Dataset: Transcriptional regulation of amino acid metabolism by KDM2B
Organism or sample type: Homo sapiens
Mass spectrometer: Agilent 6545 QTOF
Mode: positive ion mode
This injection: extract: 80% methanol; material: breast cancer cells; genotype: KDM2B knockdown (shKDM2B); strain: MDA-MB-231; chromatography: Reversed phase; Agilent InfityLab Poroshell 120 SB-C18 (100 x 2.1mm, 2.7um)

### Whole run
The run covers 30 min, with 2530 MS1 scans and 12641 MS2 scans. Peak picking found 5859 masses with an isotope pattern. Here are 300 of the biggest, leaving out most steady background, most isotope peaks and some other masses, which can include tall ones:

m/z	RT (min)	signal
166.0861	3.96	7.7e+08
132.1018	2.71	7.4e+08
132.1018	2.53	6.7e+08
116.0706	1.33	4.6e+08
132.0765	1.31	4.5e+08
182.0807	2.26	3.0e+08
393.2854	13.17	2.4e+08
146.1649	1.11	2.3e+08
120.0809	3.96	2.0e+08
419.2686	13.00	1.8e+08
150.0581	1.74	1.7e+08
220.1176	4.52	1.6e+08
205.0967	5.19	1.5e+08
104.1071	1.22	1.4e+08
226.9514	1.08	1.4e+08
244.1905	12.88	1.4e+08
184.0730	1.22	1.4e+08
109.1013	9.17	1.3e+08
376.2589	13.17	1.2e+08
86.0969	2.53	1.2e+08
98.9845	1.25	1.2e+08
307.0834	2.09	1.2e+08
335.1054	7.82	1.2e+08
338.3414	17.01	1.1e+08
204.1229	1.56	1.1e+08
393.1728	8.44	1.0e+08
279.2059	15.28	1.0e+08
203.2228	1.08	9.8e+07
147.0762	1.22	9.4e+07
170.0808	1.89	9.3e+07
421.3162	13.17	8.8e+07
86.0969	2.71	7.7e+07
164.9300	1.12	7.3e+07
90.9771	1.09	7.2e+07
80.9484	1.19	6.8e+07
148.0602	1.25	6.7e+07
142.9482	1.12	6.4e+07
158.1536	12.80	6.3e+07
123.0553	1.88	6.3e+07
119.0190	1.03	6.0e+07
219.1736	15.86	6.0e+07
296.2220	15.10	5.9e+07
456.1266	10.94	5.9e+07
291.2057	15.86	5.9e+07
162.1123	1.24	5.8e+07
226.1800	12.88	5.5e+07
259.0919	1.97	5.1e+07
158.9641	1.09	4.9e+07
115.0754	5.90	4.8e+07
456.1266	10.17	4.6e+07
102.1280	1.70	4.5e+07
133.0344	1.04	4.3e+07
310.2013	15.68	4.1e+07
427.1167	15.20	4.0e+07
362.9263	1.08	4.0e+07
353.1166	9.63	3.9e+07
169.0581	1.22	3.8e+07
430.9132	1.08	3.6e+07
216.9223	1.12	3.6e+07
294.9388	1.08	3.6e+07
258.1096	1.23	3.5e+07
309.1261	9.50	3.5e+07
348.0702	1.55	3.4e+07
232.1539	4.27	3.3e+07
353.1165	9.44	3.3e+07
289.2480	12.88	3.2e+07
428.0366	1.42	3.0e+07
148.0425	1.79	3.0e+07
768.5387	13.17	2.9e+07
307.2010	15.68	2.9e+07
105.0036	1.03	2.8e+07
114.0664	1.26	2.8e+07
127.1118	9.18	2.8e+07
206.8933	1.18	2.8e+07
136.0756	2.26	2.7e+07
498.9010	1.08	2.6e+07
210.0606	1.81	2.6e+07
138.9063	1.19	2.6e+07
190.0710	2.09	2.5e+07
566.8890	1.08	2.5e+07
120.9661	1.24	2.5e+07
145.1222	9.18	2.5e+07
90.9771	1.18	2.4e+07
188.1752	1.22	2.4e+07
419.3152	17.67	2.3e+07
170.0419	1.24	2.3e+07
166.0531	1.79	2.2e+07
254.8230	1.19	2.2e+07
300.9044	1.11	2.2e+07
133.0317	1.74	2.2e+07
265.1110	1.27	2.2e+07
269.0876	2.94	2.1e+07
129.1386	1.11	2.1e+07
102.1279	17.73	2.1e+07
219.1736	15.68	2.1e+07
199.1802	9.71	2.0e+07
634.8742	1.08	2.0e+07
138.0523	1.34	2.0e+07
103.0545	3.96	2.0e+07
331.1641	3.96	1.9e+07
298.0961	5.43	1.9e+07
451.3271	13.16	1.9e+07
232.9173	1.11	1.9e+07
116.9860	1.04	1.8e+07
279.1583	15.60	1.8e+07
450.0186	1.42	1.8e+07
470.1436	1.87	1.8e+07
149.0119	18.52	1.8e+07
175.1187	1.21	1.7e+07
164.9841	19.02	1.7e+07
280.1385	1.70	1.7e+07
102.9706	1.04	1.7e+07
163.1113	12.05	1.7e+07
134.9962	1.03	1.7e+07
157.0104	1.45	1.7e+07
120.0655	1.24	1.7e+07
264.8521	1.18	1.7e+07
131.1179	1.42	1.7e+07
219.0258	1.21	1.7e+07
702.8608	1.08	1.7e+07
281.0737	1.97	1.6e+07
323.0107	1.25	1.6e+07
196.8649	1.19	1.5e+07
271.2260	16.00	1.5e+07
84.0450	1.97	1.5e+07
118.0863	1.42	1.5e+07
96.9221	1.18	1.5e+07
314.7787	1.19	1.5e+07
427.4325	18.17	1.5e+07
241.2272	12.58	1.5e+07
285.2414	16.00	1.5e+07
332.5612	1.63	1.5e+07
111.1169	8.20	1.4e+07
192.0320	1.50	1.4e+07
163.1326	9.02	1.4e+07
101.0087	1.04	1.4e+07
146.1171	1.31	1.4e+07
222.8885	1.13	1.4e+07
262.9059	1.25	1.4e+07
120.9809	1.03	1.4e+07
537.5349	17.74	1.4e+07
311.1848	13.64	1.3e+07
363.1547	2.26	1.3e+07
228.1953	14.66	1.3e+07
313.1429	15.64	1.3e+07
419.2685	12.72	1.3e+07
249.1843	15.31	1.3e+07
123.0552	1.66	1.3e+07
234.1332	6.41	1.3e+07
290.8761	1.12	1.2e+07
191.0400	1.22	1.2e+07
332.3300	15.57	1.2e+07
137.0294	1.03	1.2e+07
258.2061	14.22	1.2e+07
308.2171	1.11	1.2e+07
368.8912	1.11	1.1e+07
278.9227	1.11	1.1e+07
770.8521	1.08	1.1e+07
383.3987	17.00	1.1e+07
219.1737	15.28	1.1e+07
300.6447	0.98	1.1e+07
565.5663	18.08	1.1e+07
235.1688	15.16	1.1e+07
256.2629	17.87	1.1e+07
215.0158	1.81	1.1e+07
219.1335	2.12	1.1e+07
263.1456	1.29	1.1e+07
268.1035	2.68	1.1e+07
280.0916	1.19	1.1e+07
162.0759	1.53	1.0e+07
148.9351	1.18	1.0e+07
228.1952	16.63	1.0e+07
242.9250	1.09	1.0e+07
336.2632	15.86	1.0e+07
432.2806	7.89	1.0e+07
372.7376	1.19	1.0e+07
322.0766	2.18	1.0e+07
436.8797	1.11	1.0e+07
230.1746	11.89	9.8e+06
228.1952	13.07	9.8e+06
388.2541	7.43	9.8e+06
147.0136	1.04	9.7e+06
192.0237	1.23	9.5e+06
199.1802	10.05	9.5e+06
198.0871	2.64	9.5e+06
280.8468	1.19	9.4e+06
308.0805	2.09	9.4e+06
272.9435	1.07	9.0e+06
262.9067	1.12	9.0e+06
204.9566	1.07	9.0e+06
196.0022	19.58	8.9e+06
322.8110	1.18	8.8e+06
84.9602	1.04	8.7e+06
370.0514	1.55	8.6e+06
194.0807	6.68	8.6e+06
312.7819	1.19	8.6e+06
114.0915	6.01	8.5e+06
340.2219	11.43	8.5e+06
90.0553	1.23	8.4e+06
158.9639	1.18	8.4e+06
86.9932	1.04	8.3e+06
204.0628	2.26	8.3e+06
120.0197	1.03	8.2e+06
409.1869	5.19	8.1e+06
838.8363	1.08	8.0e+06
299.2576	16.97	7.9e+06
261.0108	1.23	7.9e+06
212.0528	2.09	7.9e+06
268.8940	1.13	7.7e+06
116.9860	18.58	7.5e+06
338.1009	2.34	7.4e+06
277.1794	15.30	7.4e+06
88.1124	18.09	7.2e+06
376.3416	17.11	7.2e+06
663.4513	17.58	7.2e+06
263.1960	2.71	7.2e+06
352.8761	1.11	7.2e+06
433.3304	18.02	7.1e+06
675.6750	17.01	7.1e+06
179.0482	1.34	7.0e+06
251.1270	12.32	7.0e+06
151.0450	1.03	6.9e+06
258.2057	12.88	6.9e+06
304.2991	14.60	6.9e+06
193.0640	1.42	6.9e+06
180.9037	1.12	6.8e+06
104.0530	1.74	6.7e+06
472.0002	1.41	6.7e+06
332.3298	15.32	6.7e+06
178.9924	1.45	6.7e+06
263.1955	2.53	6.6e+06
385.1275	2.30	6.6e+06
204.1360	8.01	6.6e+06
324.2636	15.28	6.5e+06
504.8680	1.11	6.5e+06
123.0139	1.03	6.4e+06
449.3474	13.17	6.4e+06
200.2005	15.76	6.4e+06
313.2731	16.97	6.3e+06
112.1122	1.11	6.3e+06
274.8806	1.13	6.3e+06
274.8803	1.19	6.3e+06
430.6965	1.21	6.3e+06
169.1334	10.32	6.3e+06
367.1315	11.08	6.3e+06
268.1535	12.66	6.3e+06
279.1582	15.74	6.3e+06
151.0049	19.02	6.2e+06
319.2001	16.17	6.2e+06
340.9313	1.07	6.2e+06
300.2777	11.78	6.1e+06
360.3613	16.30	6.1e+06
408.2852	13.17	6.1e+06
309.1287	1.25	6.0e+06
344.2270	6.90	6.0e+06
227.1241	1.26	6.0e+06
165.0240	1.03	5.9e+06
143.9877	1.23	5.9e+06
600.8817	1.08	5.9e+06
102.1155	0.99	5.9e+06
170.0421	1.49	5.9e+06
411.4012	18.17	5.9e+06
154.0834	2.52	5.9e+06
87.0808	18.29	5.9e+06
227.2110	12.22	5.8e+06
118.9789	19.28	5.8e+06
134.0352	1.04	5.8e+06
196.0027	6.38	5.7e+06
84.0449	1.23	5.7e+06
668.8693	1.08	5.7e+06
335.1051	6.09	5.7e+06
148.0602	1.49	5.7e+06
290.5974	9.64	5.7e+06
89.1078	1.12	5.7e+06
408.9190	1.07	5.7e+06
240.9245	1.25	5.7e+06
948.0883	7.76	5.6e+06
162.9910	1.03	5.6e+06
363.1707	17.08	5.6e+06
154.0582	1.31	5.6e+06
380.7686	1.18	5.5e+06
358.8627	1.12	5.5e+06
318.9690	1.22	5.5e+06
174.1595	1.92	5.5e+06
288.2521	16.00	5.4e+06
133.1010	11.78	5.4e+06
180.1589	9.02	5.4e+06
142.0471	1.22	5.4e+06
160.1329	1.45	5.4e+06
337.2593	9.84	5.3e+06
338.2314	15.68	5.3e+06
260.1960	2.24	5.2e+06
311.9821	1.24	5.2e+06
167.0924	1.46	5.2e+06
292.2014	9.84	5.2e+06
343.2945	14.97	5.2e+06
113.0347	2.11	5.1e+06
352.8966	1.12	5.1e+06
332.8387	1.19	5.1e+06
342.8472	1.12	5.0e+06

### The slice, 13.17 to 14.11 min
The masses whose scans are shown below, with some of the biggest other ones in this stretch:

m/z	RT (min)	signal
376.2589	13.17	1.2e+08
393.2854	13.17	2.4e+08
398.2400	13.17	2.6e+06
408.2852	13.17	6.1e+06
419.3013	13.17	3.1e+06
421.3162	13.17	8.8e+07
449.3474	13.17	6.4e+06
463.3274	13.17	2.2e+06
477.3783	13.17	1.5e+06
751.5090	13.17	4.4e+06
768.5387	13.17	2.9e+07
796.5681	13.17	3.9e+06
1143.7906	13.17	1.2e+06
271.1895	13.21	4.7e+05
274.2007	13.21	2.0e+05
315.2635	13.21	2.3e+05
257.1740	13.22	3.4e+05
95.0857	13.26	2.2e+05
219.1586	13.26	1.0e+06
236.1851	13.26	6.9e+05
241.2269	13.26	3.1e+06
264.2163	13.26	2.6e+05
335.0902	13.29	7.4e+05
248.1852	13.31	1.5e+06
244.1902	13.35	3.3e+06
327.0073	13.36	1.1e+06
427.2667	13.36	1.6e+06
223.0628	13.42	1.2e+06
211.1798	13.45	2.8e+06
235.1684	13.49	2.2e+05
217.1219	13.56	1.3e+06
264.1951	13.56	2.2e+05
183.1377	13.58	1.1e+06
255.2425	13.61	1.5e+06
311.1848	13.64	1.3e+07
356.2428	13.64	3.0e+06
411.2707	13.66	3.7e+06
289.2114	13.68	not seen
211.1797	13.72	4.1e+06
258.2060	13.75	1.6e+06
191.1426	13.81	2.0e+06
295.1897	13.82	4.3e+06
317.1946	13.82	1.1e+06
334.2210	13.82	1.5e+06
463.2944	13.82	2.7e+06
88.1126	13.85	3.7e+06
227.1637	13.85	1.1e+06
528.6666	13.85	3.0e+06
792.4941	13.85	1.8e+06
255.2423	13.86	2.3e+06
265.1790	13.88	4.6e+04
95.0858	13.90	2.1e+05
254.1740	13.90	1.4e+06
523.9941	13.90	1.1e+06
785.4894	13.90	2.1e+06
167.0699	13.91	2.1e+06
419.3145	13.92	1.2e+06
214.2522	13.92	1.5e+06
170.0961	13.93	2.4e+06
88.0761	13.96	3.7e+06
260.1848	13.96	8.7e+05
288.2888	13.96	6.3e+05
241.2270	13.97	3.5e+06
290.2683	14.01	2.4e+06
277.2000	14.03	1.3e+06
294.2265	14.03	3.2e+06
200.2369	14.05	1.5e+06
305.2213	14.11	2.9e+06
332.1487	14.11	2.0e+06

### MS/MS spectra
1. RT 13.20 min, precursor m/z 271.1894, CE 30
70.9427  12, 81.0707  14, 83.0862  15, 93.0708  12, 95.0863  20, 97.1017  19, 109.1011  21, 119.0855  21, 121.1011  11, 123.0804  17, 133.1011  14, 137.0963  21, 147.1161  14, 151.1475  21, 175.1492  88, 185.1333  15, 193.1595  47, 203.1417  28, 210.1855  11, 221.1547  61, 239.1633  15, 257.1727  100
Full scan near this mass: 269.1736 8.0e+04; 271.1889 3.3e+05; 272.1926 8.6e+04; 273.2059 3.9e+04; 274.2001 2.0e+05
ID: The ion is C15H27O4+. Estimated probability 1.00.
Assigned peaks: 221.1547 C14H21O2+ | 193.1595 C13H21O+ (C2H6O3 lost) | 185.1333 C14H17+ | 175.1492 C13H19+ | 137.0963 C9H13O+ | 133.1011 C10H13+ | 123.0804 C8H11O+ | 121.1011 C9H13+ | 119.0855 C9H11+ | 109.1011 C8H13+ | 97.1017 C7H13+ | 95.0863 C7H11+ | 93.0708 C7H9+ | 83.0862 C6H11+ | 81.0707 C6H9+

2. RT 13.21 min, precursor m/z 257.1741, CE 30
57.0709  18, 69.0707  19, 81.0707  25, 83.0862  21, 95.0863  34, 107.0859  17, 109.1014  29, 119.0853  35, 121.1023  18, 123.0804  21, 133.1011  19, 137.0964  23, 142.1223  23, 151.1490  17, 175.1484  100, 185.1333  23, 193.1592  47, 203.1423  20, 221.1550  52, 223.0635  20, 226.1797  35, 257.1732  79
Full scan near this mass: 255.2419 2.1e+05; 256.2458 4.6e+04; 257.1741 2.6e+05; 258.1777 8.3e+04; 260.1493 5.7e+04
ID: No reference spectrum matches. Formula: undetermined. Losses from the precursor: 2 H2O to 221.1550, CH2O2 + H2O to 193.1592. Fragments with one fitting formula: 151.1490 C11H19+, 137.0964 C9H13O+, 109.1014 C8H13+, 107.0859 C8H11+, 95.0863 C7H11+, 83.0862 C6H11+, 81.0707 C6H9+, 69.0707 C5H9+.

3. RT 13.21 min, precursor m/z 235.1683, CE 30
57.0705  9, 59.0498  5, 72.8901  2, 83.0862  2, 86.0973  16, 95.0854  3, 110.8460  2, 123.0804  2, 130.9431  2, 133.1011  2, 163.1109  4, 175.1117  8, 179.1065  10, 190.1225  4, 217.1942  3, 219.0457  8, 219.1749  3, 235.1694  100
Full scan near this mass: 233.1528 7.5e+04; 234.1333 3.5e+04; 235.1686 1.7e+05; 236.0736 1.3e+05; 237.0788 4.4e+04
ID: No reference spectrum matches. Formula: undetermined. Losses from the precursor: C4H8 to 179.1065. Fragments with one fitting formula: 133.1011 C10H13+, 95.0854 C7H11+, 86.0973 C5H12N+, 83.0862 C6H11+, 59.0498 C3H7O+, 57.0705 C4H9+. Possible markers: 86.0973 (leucine or isoleucine immonium).

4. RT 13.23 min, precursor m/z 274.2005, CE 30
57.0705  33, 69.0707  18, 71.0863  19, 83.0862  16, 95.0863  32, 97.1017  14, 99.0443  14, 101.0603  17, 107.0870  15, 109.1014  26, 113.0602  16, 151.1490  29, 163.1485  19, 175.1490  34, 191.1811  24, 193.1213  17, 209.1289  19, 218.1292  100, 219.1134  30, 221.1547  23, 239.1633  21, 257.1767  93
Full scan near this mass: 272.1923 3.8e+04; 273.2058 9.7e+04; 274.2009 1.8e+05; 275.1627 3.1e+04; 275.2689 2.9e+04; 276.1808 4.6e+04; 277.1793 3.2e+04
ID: C14H28NO4+; most likely C14H24O4 as [M+NH4]+. No structure assigned.

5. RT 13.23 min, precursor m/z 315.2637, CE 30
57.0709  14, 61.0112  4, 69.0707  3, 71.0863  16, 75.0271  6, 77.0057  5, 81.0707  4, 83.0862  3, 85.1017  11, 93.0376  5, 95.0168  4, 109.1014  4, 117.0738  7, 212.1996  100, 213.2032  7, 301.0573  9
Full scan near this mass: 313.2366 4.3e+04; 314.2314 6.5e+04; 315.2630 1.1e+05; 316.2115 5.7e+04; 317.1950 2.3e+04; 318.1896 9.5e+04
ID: The ion is C17H35N2O3+. A better scan would help confirm this.

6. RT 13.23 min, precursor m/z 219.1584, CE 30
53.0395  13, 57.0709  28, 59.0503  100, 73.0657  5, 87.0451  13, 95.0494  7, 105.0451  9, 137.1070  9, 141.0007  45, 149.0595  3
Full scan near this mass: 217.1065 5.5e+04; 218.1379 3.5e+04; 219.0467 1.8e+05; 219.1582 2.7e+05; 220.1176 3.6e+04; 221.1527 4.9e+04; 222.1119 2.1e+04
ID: Ion formula probably C11H23O4+. This ion alone may not settle the call. Estimated probability 0.73.
Assigned peaks: 95.0494 C6H7O+ | 87.0451 C4H7O2+ | 73.0657 C4H9O+ | 59.0503 C3H7O+ | 57.0709 C4H9+ | 53.0395 C4H5+

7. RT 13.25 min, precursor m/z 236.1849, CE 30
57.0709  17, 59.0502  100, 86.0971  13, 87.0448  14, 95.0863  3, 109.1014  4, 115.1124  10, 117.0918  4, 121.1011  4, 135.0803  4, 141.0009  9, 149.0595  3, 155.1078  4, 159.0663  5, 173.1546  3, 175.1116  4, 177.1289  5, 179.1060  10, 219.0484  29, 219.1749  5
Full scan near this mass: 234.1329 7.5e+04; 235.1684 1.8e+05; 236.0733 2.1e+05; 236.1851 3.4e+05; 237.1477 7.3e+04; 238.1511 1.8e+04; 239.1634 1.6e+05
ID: C11H26NO4+; most likely C11H22O4 as [M+NH4]+. No structure assigned. Estimated probability 0.74.
Assigned peaks: 121.1011 C9H13+ | 115.1124 C7H15O+ | 109.1014 C8H13+ | 87.0448 C4H7O2+ | 59.0502 C3H7O+ | 57.0709 C4H9+

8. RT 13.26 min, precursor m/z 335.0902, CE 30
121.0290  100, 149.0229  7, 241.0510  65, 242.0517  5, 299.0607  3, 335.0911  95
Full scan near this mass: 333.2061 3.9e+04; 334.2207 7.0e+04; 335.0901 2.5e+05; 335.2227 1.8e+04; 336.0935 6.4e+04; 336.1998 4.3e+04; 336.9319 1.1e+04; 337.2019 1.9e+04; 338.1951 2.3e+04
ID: C20H15O5+; most likely C20H14O5 as [M+H]+. No structure assigned. Estimated probability 0.84.
Assigned peaks: 335.0911 C20H15O5+ precursor | 241.0510 C14H9O4+ (C6H6O lost) | 149.0229 C8H5O3+ | 121.0290 C7H5O2+
Possible structures for C20H14O5 [M+H]+ (probability): O=C(c1ccc(O)cc1)c1ccc(O)c(C(=O)c2ccc(O)cc2)c1 34% | 7-hydroxy-3,3-bis(4-hydroxyphenyl)-2-benzofuran-1-one, O=C1OC(c2ccc(O)cc2)(c2ccc(O)cc2)c2cccc(O)c21 5% | 4-hydroxy-3,3-bis(4-hydroxyphenyl)-2-benzofuran-1-one, O=C1OC(c2ccc(O)cc2)(c2ccc(O)cc2)c2c(O)cccc21 5% | O=C(c1ccc(O)cc1)c1cc(O)cc(C(=O)c2ccc(O)cc2)c1 4% | other 52%

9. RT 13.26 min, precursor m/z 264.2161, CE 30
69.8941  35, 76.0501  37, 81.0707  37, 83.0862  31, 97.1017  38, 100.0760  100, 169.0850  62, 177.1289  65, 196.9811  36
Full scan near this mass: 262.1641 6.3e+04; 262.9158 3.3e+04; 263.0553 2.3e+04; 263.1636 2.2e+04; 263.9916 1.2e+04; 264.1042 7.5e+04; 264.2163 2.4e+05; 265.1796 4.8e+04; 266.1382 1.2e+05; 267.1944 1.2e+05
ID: Ion formula probably C13H30NO4+. A better scan would help confirm this.

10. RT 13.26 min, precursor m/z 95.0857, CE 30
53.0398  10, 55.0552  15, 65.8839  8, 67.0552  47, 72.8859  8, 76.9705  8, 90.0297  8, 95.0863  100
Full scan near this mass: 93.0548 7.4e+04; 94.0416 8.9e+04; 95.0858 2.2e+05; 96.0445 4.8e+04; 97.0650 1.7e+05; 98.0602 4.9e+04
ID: The ion is C7H11+. A better scan would help confirm this. Estimated probability 0.98.
Assigned peaks: 95.0863 C7H11+ precursor | 67.0552 C5H7+ (C2H4 lost) | 55.0552 C4H7+ (C3H4 lost)
Possible structures for C7H12O [M+H-H2O]+ (probability): 2E,4Z-Heptadien-1-ol, CCC=CC=CCO 12% | other 88%

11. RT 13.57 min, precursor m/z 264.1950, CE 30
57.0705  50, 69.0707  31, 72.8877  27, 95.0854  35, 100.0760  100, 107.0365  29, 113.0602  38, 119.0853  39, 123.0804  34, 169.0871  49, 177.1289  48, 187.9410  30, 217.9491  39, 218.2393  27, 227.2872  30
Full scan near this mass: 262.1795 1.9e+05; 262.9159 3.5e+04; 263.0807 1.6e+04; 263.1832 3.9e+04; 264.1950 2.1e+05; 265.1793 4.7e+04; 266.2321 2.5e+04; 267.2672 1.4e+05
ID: Ion formula probably C16H26NO2+. Estimated probability 0.86.
Assigned peaks: 177.1289 C12H17O+ (C4H9NO lost) | 123.0804 C8H11O+ | 119.0853 C9H11+ | 113.0602 C6H9O2+ | 107.0365 C6H5NO+• | 100.0760 C5H10NO+ | 95.0854 C7H11+ | 69.0707 C5H9+ | 57.0705 C4H9+

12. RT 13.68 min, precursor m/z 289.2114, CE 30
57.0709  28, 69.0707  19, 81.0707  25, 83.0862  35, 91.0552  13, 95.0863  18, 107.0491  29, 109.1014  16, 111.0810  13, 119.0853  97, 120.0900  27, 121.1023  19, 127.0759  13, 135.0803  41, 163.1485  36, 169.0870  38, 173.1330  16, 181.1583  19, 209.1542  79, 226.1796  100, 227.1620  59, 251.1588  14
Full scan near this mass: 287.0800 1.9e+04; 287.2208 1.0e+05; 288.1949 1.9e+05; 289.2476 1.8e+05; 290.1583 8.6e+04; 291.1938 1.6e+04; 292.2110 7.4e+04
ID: Ion formula probably C14H29N2O4+. This ion alone may not settle the call. Estimated probability 0.80.
Assigned peaks: 209.1542 C13H21O2+ | 173.1330 C13H17+ | 163.1485 C12H19+ | 135.0803 C9H11O+ | 127.0759 C7H11O2+ | 121.1023 C9H13+ | 119.0853 C9H11+ | 111.0810 C7H11O+ | 109.1014 C8H13+ | 107.0491 C7H7O+ | 95.0863 C7H11+ | 91.0552 C7H7+ | 83.0862 C6H11+ | 81.0707 C6H9+ | 69.0707 C5H9+ | 57.0709 C4H9+

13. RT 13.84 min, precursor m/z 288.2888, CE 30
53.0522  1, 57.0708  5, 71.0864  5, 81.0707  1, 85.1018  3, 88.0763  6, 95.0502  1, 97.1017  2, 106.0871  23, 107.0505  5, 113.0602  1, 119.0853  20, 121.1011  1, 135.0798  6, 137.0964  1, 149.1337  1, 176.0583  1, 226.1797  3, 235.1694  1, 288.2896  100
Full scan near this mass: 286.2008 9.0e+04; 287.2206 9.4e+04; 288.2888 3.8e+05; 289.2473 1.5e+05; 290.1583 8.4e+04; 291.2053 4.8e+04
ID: The ion is C17H38NO2+. Estimated probability 0.95.
Assigned peaks: 288.2896 C17H38NO2+ precursor | 149.1337 C11H17+ | 121.1011 C9H13+ | 106.0871 C4H12NO2+ | 97.1017 C7H13+ | 88.0763 C4H10NO+ | 85.1018 C6H13+ | 81.0707 C6H9+ | 71.0864 C5H11+ | 57.0708 C4H9+

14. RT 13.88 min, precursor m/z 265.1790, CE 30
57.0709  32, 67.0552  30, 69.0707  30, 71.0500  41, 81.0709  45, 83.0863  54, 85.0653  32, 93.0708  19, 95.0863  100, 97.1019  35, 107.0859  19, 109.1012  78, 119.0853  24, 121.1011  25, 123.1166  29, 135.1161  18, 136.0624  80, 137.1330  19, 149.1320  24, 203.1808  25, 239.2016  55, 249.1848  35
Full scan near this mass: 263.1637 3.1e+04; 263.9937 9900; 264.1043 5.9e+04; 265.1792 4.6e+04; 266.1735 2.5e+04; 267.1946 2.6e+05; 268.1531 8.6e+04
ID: The ion is C16H25O3+. Estimated probability 0.98.
Assigned peaks: 203.1808 C15H23+ (CH2O3 lost) | 137.1330 C10H17+ | 123.1166 C9H15+ | 121.1011 C9H13+ | 119.0853 C9H11+ | 109.1012 C8H13+ | 107.0859 C8H11+ | 97.1019 C7H13+ | 95.0863 C7H11+ | 93.0708 C7H9+ | 85.0653 C5H9O+ | 83.0863 C6H11+ | 81.0709 C6H9+ | 71.0500 C4H7O+ | 69.0707 C5H9+ | 67.0552 C5H7+ | 57.0709 C4H9+

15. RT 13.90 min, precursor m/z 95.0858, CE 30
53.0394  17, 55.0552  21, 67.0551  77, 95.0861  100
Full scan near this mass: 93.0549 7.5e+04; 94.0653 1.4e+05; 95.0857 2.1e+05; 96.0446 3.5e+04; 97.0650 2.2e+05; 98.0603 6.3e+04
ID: The ion is C7H11+. Estimated probability 1.00.
Assigned peaks: 95.0861 C7H11+ precursor | 67.0551 C5H7+ (C2H4 lost) | 55.0552 C4H7+ (C3H4 lost) | 53.0394 C4H5+ (C3H6 lost)

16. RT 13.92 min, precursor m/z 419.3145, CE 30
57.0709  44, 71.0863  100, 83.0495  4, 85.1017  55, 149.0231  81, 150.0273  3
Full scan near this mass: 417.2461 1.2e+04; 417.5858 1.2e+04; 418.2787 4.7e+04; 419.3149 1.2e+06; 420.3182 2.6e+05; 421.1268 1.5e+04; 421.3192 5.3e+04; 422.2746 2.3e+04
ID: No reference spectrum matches. Formula: undetermined. Fragments with one fitting formula: 85.1017 C6H13+, 71.0863 C5H11+.

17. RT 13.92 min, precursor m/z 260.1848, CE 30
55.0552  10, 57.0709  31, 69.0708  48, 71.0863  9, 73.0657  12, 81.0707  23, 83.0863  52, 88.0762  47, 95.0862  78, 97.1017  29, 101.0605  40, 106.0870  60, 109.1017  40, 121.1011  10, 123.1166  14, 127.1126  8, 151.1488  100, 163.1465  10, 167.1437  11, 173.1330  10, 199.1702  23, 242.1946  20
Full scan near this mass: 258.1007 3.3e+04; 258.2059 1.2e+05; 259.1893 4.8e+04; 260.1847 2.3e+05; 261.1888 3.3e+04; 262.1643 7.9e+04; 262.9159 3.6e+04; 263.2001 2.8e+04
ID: The ion is C13H26NO4+. Estimated probability 0.99.
Assigned peaks: 199.1702 C12H23O2+ (CH3NO2 lost) | 167.1437 C11H19O+ (C2H7NO3 lost) | 151.1488 C11H19+ | 127.1126 C8H15O+ | 123.1166 C9H15+ | 121.1011 C9H13+ | 109.1017 C8H13+ | 106.0870 C4H12NO2+ | 101.0605 C5H9O2+ | 97.1017 C7H13+ | 95.0862 C7H11+ | 88.0762 C4H10NO+ | 83.0863 C6H11+ | 81.0707 C6H9+ | 73.0657 C4H9O+ | 71.0863 C5H11+ | 69.0708 C5H9+ | 57.0709 C4H9+ | 55.0552 C4H7+

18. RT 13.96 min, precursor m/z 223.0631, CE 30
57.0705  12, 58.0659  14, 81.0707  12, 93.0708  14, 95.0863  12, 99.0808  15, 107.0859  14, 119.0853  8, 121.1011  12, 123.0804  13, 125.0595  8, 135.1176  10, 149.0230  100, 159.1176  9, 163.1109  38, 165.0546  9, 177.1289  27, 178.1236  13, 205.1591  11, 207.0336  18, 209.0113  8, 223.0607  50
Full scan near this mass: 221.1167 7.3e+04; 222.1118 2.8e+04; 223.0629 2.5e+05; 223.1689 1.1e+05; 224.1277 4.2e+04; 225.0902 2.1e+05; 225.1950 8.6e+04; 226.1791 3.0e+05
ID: Probably not a sample metabolite as such: calcium adduct ion, CaC5H16N4OCl+. Estimated probability 0.59.

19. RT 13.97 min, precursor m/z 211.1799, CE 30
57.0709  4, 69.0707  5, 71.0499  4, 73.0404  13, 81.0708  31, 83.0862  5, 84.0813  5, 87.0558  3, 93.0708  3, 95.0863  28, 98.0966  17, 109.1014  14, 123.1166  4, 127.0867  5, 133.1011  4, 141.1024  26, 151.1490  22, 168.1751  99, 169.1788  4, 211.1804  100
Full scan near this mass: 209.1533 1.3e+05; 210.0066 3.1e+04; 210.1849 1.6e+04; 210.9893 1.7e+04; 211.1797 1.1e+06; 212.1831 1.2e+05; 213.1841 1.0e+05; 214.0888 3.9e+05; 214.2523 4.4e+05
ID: The ion is C12H23N2O+. Estimated probability 0.97.
Assigned peaks: 211.1804 C12H23N2O+ precursor | 168.1751 C11H22N+ (HNCO lost) | 151.1490 C11H19+ (CH4N2O lost) | 141.1024 C7H13N2O+ (C5H10 lost) | 133.1011 C10H13+ | 127.0867 C6H11N2O+ (C6H12 lost) | 109.1014 C8H13+ | 98.0966 C6H12N+ | 95.0863 C7H11+ | 84.0813 C5H10N+ | 83.0862 C6H11+ | 81.0708 C6H9+ | 73.0404 C2H5N2O+ | 69.0707 C5H9+

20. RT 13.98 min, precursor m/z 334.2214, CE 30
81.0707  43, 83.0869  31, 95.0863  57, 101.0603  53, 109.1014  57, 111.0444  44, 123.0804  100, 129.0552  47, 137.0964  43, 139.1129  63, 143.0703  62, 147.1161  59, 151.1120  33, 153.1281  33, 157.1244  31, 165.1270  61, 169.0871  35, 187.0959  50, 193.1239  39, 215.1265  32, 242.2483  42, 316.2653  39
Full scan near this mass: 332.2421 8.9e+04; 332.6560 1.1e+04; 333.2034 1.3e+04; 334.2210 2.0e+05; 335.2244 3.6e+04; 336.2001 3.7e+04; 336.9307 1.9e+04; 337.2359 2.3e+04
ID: Ion formula probably C16H32NO6+. Estimated probability 0.81.
Assigned peaks: 169.0871 C9H13O3+ | 165.1270 C11H17O+ | 153.1281 C10H17O+ | 151.1120 C10H15O+ | 143.0703 C7H11O3+ | 139.1129 C9H15O+ | 137.0964 C9H13O+ | 129.0552 C6H9O3+ | 123.0804 C8H11O+ | 111.0444 C6H7O2+ | 109.1014 C8H13+ | 101.0603 C5H9O2+ | 95.0863 C7H11+ | 81.0707 C6H9+

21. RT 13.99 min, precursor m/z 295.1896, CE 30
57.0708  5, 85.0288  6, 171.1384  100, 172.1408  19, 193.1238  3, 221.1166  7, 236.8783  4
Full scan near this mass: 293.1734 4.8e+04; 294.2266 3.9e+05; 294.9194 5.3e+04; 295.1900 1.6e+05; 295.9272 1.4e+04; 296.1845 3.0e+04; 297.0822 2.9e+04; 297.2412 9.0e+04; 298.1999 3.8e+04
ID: C17H27O4+; most likely C17H26O4 as [M+H]+. No structure assigned. Estimated probability 0.85.
Assigned peaks: 171.1384 C10H19O2+ | 85.0288 C4H5O2+ | 57.0708 C4H9+

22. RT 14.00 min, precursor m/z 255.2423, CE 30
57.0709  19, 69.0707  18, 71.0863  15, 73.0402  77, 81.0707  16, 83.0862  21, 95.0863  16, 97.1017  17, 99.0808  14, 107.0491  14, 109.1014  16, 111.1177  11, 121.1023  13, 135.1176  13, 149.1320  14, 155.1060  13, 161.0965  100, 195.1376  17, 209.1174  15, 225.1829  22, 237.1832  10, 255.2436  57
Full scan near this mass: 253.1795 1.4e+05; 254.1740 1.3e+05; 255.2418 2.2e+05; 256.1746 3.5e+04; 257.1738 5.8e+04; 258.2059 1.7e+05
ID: Ion formula probably C15H31N2O+. The call may need more than this one scan. Estimated probability 0.70.
Assigned peaks: 255.2436 C15H31N2O+ precursor | 135.1176 C10H15+ | 121.1023 C9H13+ | 111.1177 C8H15+ | 109.1014 C8H13+ | 107.0491 C7H7O+ | 99.0808 C6H11O+ | 97.1017 C7H13+ | 95.0863 C7H11+ | 83.0862 C6H11+ | 81.0707 C6H9+ | 73.0402 C2H5N2O+ | 71.0863 C5H11+ | 69.0707 C5H9+ | 57.0709 C4H9+

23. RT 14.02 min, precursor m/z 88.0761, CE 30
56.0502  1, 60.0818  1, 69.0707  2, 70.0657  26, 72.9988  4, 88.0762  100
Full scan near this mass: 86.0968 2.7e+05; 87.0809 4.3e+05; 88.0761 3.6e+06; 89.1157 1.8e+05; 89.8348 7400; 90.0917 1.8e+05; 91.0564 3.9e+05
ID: The ion is C4H10NO+. Estimated probability 0.92.
Assigned peaks: 88.0762 C4H10NO+ precursor | 70.0657 C4H8N+ (H2O lost) | 60.0818 C3H10N+ (CO lost) | 56.0502 C3H6N+ (CH4O lost)
Possible structures (probability): Diethanolamine, OCCNCCO as [M+H-H2O]+ 28% | 1,2-dimethylaziridin-2-ol, CN1CC1(C)O as [M+H]+ 5% | 2-(1-Aziridinyl)ethanol, OCCN1CC1 as [M+H]+ 4% | other 63%

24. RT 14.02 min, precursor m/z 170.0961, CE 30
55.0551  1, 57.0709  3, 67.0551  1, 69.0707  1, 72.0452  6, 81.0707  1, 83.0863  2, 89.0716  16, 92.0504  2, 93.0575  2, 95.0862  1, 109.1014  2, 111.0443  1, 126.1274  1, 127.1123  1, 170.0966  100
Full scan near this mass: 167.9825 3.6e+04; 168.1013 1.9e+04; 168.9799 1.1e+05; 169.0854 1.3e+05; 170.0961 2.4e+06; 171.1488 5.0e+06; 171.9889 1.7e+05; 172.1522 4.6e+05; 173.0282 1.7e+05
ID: The ion is C12H12N+. Possibly formed in the source.

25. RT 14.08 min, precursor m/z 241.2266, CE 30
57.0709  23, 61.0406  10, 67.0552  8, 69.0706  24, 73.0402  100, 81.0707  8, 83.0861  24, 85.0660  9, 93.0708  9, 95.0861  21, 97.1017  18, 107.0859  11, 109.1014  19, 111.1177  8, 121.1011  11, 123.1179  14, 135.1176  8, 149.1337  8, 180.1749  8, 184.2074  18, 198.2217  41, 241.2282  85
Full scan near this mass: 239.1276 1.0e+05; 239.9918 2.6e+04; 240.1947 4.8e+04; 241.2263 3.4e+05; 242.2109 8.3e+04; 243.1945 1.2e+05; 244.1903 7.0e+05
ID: Ion formula probably C14H29N2O+. Estimated probability 0.89.
Assigned peaks: 241.2282 C14H29N2O+ precursor | 198.2217 C13H28N+ (HNCO lost) | 184.2074 C12H26N+ (C2H3NO lost) | 180.1749 C12H22N+ (C2H7NO lost) | 149.1337 C11H17+ | 123.1179 C9H15+ | 121.1011 C9H13+ | 111.1177 C8H15+ | 109.1014 C8H13+ | 107.0859 C8H11+ | 97.1017 C7H13+ | 95.0861 C7H11+ | 93.0708 C7H9+ | 85.0660 C5H9O+ | 83.0861 C6H11+ | 81.0707 C6H9+ | 73.0402 C2H5N2O+ | 69.0706 C5H9+ | 67.0552 C5H7+ | 57.0709 C4H9+

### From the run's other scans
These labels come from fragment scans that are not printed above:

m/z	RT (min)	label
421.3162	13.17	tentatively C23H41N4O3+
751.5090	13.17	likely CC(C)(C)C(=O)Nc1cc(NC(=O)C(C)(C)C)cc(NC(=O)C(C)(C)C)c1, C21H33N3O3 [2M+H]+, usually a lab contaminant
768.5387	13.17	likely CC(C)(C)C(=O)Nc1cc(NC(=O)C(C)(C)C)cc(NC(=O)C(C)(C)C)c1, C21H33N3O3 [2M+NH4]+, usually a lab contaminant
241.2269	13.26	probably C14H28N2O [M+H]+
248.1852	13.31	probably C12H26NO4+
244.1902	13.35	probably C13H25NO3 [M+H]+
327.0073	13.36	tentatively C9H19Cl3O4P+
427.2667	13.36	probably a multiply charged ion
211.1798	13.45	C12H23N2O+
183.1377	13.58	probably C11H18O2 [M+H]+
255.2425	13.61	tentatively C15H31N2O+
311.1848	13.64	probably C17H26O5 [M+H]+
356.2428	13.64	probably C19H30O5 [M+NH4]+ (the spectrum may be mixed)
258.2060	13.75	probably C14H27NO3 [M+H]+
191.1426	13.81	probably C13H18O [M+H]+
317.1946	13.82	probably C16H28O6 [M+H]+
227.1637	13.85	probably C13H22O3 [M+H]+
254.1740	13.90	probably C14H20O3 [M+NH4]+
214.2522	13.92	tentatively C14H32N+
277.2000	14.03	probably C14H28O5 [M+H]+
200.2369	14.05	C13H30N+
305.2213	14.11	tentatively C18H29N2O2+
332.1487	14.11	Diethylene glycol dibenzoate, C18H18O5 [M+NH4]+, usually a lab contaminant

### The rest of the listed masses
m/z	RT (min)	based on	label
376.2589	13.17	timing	probably [M+H]+ of the molecule that gives 768.5387 (C21H33N3O3), usually a lab contaminant
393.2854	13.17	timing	probably [M+NH4]+ of the molecule that gives 768.5387 (C21H33N3O3), usually a lab contaminant
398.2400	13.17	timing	probably [M+Na]+ of the molecule that gives 751.5090 (C21H33N3O3), usually a lab contaminant
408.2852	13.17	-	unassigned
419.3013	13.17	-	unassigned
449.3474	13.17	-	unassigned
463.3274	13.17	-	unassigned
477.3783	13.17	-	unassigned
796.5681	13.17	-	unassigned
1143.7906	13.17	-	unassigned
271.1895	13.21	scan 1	C15H27O4+
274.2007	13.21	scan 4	probably C14H24O4 [M+NH4]+
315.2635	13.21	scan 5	probably C17H35N2O3+
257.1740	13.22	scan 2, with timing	probably [M+H]+ of the molecule that gives 274.2007 (C14H24O4)
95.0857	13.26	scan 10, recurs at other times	probably C7H11+ (perhaps background, or a peak's tail)
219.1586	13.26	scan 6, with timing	probably [M+H]+ of the molecule that gives 236.1851 (C11H22O4)
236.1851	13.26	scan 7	probably C11H22O4 [M+NH4]+
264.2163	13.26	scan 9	tentatively C13H30NO4+
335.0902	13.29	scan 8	probably C20H14O5 [M+H]+
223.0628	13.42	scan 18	probably a calcium adduct ion
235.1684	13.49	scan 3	unassigned
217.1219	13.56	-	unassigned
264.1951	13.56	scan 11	tentatively C16H26NO2+
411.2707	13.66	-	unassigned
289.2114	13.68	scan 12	tentatively C14H29N2O4+ (not in the survey scan, so doubtful)
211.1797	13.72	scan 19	C12H23N2O+
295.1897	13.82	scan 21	probably C17H26O4 [M+H]+
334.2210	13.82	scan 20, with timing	probably [M+NH4]+ of the molecule that gives 317.1946 (C16H28O6)
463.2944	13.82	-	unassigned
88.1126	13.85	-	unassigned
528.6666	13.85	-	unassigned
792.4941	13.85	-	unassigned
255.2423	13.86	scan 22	tentatively C15H31N2O+
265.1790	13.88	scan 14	C16H25O3+
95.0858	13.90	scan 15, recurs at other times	C7H11+ (perhaps background, or a peak's tail)
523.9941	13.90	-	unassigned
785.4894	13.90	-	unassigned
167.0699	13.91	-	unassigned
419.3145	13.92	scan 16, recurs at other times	unassigned (perhaps background, or a peak's tail)
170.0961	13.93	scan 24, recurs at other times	probably C12H12N+ (perhaps background, or a peak's tail)
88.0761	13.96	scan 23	C4H10NO+
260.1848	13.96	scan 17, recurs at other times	C13H26NO4+ (perhaps background, or a peak's tail)
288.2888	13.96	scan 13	C17H38NO2+
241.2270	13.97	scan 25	tentatively C14H29N2O+
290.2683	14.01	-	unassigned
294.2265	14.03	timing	probably [M+NH4]+ of the molecule that gives 277.2000 (C14H28O5)

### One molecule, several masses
- At 13.17 min, 3 masses probably come from one molecule, likely CC(C)(C)C(=O)Nc1cc(NC(=O)C(C)(C)C)cc(NC(=O)C(C)(C)C)c1 (C21H33N3O3), usually a lab contaminant: 768.5387 [2M+NH4]+, 376.2589 [M+H]+ and 393.2854 [M+NH4]+.
- At 13.17 min, 2 masses probably come from one molecule, likely CC(C)(C)C(=O)Nc1cc(NC(=O)C(C)(C)C)cc(NC(=O)C(C)(C)C)c1 (C21H33N3O3), usually a lab contaminant: 751.5090 [2M+H]+ and 398.2400 [M+Na]+.
- At 13.21 min, 2 masses probably come from one molecule, C14H24O4: 274.2007 [M+NH4]+ and 257.1740 [M+H]+.
- At 13.26 min, 2 masses probably come from one molecule, C11H22O4: 236.1851 [M+NH4]+ and 219.1586 [M+H]+.
- At 13.82 min, 2 masses probably come from one molecule, C16H28O6: 317.1946 [M+H]+ and 334.2210 [M+NH4]+.
- At 14.03 min, 2 masses probably come from one molecule, C14H28O5: 277.2000 [M+H]+ and 294.2265 [M+NH4]+.